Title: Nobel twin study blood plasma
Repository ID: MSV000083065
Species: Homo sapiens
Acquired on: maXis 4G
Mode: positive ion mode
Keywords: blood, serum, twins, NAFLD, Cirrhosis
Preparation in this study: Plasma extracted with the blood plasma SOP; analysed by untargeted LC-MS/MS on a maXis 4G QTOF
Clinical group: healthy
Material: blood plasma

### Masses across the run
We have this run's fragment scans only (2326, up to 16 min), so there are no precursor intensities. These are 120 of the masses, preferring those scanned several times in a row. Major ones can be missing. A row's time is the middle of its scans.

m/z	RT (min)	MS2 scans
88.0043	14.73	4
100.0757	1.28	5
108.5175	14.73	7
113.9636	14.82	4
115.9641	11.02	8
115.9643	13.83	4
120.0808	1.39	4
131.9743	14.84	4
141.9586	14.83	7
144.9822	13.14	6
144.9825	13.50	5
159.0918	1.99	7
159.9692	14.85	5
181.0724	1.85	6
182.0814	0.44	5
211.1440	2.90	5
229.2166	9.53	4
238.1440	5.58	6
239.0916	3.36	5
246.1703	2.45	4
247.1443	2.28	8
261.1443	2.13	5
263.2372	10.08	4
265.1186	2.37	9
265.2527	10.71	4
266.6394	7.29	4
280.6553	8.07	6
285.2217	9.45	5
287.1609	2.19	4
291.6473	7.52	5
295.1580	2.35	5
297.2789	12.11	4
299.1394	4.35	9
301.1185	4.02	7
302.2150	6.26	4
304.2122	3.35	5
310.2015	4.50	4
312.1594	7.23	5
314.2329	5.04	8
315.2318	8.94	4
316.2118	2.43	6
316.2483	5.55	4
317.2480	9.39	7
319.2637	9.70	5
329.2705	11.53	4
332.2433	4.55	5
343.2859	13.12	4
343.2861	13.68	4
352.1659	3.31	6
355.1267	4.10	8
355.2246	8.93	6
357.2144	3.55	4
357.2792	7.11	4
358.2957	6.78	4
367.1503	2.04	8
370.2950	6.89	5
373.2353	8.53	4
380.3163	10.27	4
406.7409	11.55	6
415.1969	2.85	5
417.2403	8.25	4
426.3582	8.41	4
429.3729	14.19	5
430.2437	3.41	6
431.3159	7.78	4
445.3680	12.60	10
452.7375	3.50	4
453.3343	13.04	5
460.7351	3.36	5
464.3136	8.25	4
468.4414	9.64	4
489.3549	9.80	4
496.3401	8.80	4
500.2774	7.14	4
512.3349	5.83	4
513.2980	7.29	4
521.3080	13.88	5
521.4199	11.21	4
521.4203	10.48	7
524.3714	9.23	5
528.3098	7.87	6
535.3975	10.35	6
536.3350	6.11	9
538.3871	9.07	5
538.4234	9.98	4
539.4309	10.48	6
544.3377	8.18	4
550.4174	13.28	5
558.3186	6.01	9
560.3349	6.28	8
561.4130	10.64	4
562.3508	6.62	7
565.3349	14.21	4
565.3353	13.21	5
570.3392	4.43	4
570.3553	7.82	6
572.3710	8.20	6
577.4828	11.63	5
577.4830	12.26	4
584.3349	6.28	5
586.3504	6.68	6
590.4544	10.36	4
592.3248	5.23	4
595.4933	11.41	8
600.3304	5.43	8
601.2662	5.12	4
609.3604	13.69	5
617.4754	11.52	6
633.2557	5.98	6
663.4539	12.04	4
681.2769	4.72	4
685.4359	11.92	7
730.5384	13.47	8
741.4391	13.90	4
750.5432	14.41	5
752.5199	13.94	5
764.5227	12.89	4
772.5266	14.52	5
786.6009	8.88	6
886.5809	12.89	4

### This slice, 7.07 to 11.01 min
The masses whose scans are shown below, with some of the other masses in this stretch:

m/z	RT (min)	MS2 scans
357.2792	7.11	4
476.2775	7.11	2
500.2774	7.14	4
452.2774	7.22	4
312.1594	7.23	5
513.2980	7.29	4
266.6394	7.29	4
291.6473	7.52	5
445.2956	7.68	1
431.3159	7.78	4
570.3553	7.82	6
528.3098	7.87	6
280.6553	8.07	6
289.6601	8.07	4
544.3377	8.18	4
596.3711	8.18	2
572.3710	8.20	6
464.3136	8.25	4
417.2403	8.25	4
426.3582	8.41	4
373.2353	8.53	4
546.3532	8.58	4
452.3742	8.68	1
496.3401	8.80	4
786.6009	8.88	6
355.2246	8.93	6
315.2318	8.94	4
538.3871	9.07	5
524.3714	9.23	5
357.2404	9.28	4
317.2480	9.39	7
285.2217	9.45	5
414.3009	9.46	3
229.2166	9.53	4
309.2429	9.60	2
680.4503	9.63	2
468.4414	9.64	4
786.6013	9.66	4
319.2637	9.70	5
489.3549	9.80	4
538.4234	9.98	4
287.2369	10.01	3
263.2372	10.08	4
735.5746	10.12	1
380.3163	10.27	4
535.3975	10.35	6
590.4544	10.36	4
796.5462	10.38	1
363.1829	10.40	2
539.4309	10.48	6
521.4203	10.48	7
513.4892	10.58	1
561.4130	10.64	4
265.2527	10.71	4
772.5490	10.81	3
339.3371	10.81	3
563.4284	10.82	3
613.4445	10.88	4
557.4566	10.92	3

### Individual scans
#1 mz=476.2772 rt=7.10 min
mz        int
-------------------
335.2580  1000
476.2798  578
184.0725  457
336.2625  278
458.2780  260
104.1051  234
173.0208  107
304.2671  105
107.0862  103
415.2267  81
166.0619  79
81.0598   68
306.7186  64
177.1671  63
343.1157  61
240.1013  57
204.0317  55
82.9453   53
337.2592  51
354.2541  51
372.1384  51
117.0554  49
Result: Composition C23H43NO7P+; not identified further. Class: Glycerophospholipids.
Assigned peaks:
  m/z 107.0862 C8H11+
  m/z 117.0554 C5H9O3+
  m/z 166.0619 C5H13NO3P+
  m/z 173.0208 C3H10O6P+
  m/z 184.0725 C5H15NO4P+
  m/z 240.1013 C15H14NO2+
  m/z 335.2580 C21H35O3+ loss of C2H8NO4P
  m/z 476.2798 precursor

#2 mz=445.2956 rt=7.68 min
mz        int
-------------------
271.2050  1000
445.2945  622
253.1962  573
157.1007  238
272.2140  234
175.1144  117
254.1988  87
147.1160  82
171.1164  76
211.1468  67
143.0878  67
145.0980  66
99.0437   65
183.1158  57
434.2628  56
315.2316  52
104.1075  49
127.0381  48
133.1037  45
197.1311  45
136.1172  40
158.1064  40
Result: C27H41O5+; most likely C27H40O5 as [M+H]+. No structure assigned. Class: Steroids and steroid derivatives.
Assigned peaks:
  m/z 99.0437 C5H7O2+
  m/z 127.0381 C6H7O3+
  m/z 147.1160 C11H15+
  m/z 157.1007 C12H13+
  m/z 171.1164 C13H15+
  m/z 271.2050 C19H27O+ loss of C8H14O4
  m/z 272.2140 C19H28O+•
  m/z 315.2316 C21H31O2+ loss of C6H10O3
  m/z 445.2945 precursor

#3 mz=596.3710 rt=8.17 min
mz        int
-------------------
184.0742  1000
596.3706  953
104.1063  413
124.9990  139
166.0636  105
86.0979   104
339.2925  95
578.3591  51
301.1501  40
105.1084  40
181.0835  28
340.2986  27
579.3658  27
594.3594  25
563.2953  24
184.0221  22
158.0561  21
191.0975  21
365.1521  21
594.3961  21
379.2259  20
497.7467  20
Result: LPC 24:6, C32H54NO7P, [M+H]+; lysophosphatidylcholine by its class-specific fragments.
Assigned peaks:
  m/z 104.1063 C5H14NO+
  m/z 124.9990 C2H6O4P+
  m/z 166.0636 C5H13NO3P+
  m/z 184.0742 C5H15NO4P+
  m/z 578.3591 C32H53NO6P+ loss of H2O
  m/z 596.3706 precursor

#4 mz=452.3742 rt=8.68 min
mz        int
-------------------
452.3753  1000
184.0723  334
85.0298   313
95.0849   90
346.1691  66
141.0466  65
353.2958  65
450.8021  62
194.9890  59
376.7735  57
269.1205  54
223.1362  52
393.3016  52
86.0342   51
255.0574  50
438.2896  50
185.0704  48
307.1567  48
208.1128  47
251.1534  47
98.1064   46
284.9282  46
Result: [M+H]+ of CAR 20:2, C27H49NO4 (rule-based lipid annotation).
Assigned peaks:
  m/z 95.0849 C7H11+
  m/z 452.3753 precursor

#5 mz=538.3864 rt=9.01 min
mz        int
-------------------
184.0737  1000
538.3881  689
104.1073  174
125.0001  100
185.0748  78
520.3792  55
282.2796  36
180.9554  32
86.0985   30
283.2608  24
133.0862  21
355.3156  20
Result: LPC 19:0, C27H56NO7P, [M+H]+; lysophosphatidylcholine by its class-specific fragments.
Assigned peaks:
  m/z 104.1073 C5H14NO+
  m/z 125.0001 C2H6O4P+
  m/z 184.0737 C5H15NO4P+
  m/z 538.3881 precursor

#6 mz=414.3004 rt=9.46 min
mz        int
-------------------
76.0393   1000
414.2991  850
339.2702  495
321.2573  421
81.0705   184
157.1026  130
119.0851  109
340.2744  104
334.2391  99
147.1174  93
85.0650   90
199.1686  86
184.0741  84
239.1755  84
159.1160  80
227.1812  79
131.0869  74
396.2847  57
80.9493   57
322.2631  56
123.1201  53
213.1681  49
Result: Composition C26H40NO3+; not identified further. Class: Steroids and steroid derivatives.
Assigned peaks:
  m/z 76.0393 C2H6NO2+
  m/z 81.0705 C6H9+
  m/z 85.0650 C5H9O+
  m/z 119.0851 C9H11+
  m/z 147.1174 C11H15+
  m/z 159.1160 C12H15+
  m/z 199.1686 C12H23O2+
  m/z 321.2573 C24H33+ loss of C2H7NO3
  m/z 414.2991 precursor
Ranked candidates:
  CC(CCC(=O)NCC(=O)O)C1CCC2C3CC=C4CC(O)CCC4(C)C3CCC12C as [M+H-H2O]+: 0.17
  Glycohyodeoxycholic acid, CC(CCC(=O)NCC(=O)O)C1CCC2C3CC(O)C4CC(O)CCC4(C)C3CCC12C as [M+H-2H2O]+: 0.09
  Glycoursodeoxycholic acid, CC(CCC(=O)NCC(=O)O)C1CCC2C3C(O)CC4CC(O)CCC4(C)C3CCC12C as [M+H-2H2O]+: 0.06
  glycodeoxycholic acid, CC(CCC(=O)NCC(=O)O)C1CCC2C3CCC4CC(O)CCC4(C)C3CC(O)C12C as [M+H-2H2O]+: 0.04
  other: 0.64

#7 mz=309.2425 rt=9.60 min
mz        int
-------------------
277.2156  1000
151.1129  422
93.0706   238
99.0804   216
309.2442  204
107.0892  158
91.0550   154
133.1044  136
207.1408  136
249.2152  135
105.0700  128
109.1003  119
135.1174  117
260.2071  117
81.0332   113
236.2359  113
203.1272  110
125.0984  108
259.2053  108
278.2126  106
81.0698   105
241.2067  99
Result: Composition C19H33O3+; not identified further.
Assigned peaks:
  m/z 81.0332 C5H5O+
  m/z 81.0698 C6H9+
  m/z 91.0550 C7H7+
  m/z 93.0706 C7H9+
  m/z 99.0804 C6H11O+
  m/z 105.0700 C8H9+
  m/z 109.1003 C8H13+
  m/z 135.1174 C10H15+ loss of C9H18O3
  m/z 259.2053 C18H27O+
  m/z 277.2156 C18H29O2+ loss of CH4O
  m/z 309.2442 precursor
Ranked candidates for C19H32O3 [M+H]+:
  CCC=CCC1C(=O)CCC1CCCCCCCC(=O)OC: 0.07
  other: 0.93

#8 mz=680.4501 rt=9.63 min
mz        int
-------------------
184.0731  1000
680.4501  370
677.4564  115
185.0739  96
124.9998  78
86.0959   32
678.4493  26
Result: Composition C34H67NO10P+; not identified further. Class: Glycerophospholipids.
Assigned peaks:
  m/z 124.9998 C2H6O4P+
  m/z 184.0731 C5H15NO4P+
  m/z 680.4501 precursor

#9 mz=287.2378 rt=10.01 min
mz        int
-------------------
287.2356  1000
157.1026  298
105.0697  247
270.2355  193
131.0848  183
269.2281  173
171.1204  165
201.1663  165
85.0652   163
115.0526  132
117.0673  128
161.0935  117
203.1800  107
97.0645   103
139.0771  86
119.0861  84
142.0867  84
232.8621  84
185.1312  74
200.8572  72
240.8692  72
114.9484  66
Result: Tentative composition C20H31O+.

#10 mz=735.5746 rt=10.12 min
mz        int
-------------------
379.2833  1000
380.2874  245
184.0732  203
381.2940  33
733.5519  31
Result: Composition C42H80NaO8+; not identified further. Class: Glycerolipids.
Assigned peaks:
  m/z 379.2833 C23H39O4+

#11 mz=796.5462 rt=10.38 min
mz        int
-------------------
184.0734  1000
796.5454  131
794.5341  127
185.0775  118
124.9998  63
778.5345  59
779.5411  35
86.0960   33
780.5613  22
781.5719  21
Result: C44H79NO9P+; most likely C44H78NO9P as [M+H]+. No structure assigned. Class: Glycerophospholipids.
Assigned peaks:
  m/z 124.9998 C2H6O4P+
  m/z 184.0734 C5H15NO4P+
  m/z 796.5454 precursor

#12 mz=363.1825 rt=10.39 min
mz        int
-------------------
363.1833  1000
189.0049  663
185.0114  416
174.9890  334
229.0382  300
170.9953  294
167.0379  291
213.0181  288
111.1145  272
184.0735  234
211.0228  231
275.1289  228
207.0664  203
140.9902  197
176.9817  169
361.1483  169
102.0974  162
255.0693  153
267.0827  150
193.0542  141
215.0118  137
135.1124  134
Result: Fragments with one fitting formula: 135.1124 C5H15N2O2+.

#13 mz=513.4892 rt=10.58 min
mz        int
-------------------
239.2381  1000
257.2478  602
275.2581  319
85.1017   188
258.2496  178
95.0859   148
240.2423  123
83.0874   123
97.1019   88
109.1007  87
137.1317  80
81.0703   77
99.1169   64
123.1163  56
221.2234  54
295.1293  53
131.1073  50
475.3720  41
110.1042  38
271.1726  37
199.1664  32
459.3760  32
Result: Composition C32H65O4+; not identified further.

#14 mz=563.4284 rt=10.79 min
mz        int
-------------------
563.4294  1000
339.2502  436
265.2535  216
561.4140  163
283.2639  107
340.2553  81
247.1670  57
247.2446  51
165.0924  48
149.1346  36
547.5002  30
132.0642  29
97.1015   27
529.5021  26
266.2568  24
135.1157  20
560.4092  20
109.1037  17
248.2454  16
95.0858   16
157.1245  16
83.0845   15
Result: C32H60NaO6+; most likely C32H60O6 as [M+Na]+. No structure assigned. A better scan would help confirm this.
Assigned peaks:
  m/z 97.1015 C7H13+
  m/z 247.1670 C14H24NaO2+
  m/z 265.2535 C18H33O+
  m/z 283.2639 C18H35O2+
  m/z 339.2502 C18H36NaO4+
  m/z 563.4294 precursor

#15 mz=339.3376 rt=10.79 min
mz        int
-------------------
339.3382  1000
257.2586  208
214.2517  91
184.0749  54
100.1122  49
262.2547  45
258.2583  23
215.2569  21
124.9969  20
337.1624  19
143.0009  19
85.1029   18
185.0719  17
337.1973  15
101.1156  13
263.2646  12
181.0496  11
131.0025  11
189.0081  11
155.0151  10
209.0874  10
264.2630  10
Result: Tentatively 1-cyclohexyl-3-tetradecylurea, CCCCCCCCCCCCCCNC(=O)NC1CCCCC1 or a related isomer (C21H42N2O, [M+H]+). A better scan would help confirm this.
Assigned peaks:
  m/z 100.1122 C6H14N+
  m/z 257.2586 C15H33N2O+ loss of C6H10
  m/z 339.3382 precursor

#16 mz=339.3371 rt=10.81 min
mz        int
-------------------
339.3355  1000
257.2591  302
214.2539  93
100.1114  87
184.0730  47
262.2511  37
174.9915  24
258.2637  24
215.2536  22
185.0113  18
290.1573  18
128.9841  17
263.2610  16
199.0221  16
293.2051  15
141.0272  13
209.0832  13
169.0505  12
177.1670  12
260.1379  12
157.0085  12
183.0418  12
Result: Tentatively 1-cyclohexyl-3-tetradecylurea, CCCCCCCCCCCCCCNC(=O)NC1CCCCC1 or a related isomer (C21H42N2O, [M+H]+). A better scan would help confirm this.
Assigned peaks:
  m/z 100.1114 C6H14N+
  m/z 214.2539 C14H32N+ loss of C7H11NO
  m/z 257.2591 C15H33N2O+ loss of C6H10
  m/z 339.3355 precursor

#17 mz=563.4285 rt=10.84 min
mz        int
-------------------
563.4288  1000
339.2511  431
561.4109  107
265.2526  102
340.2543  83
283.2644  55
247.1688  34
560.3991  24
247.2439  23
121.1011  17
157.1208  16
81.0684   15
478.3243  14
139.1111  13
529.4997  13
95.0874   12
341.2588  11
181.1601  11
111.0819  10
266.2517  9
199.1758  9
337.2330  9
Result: C32H60NaO6+; most likely C32H60O6 as [M+Na]+. No structure assigned. A better scan would help confirm this.
Assigned peaks:
  m/z 247.1688 C16H23O2+
  m/z 265.2526 C18H33O+
  m/z 339.2511 C18H36NaO4+
  m/z 563.4288 precursor

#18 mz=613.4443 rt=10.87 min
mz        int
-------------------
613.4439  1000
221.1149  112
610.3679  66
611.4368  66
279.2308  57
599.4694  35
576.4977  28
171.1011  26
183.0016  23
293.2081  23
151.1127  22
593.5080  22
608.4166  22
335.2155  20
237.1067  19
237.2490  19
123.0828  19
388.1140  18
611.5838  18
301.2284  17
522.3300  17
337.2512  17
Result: Tentative composition C36H62NaO6+.

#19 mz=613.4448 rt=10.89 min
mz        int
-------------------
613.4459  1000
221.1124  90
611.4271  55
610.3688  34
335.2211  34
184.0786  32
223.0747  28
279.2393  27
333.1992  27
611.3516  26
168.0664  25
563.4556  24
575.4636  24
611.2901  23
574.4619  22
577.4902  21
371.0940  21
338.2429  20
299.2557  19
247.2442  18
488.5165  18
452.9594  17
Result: Tentative composition C36H62NaO6+. A better scan would help confirm this.

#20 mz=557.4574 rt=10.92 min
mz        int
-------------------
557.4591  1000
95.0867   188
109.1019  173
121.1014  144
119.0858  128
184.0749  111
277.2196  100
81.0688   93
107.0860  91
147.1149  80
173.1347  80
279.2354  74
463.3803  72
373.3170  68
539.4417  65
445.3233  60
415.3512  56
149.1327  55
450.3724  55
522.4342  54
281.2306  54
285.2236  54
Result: Fragments with one fitting formula: 149.1327 C11H17+, 121.1014 C9H13+, 119.0858 C9H11+, 107.0860 C8H11+.

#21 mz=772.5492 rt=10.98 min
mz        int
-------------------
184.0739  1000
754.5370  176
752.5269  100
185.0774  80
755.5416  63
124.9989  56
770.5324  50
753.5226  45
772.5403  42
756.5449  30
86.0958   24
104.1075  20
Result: Tentatively the lipid PC 34:3;O (C42H78NO9P, [M+H]+). A better scan would help confirm this.
Assigned peaks:
  m/z 124.9989 C2H6O4P+
  m/z 184.0739 C5H15NO4P+
  m/z 754.5370 C42H77NO8P+ loss of H2O
  m/z 772.5403 precursor

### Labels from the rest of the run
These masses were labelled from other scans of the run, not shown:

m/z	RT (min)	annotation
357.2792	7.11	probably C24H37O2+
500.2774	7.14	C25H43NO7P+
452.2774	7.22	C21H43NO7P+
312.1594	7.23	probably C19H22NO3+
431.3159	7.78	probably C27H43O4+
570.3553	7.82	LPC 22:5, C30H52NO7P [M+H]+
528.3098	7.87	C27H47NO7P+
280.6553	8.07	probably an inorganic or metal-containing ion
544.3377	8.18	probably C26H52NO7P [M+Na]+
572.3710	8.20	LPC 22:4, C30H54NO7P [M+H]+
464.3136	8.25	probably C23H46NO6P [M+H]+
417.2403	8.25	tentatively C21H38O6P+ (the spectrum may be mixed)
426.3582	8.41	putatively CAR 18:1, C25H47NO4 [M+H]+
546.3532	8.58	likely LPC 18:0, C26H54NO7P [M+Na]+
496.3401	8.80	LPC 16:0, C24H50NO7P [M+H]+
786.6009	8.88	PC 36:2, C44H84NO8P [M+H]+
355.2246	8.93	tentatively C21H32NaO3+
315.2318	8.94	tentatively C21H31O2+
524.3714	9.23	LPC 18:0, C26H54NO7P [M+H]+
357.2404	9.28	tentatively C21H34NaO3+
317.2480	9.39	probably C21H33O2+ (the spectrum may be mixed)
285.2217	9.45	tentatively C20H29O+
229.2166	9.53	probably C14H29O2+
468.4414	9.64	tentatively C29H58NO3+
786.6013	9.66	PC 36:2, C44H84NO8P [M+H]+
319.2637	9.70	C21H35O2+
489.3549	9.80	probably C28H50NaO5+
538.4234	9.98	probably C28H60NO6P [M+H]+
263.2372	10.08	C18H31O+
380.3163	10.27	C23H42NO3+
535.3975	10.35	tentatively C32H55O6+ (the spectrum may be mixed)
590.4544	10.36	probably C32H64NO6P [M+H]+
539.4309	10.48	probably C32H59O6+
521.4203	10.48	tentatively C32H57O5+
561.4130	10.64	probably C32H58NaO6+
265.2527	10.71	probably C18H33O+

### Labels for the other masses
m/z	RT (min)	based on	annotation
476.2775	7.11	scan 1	C23H43NO7P+
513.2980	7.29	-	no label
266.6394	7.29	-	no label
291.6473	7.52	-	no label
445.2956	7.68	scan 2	probably C27H40O5 [M+H]+
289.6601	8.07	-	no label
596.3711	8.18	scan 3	LPC 24:6, C32H54NO7P [M+H]+
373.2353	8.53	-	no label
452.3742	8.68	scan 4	CAR 20:2, C27H49NO4 [M+H]+
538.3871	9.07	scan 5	LPC 19:0, C27H56NO7P [M+H]+
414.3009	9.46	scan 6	C26H40NO3+
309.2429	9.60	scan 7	C19H33O3+
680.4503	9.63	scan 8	C34H67NO10P+
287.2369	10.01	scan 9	tentatively C20H31O+
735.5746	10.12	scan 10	C42H80NaO8+
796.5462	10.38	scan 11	probably C44H78NO9P [M+H]+
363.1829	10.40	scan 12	no label
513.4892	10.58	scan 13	probably C32H65O4+
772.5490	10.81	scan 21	tentatively PC 34:3;O, C42H78NO9P [M+H]+
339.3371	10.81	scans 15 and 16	tentatively 1-cyclohexyl-3-tetradecylurea or an isomer, C21H42N2O [M+H]+, usually a lab contaminant
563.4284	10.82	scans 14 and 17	probably C32H60O6 [M+Na]+
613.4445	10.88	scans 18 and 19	tentatively C36H62NaO6+
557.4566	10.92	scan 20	no label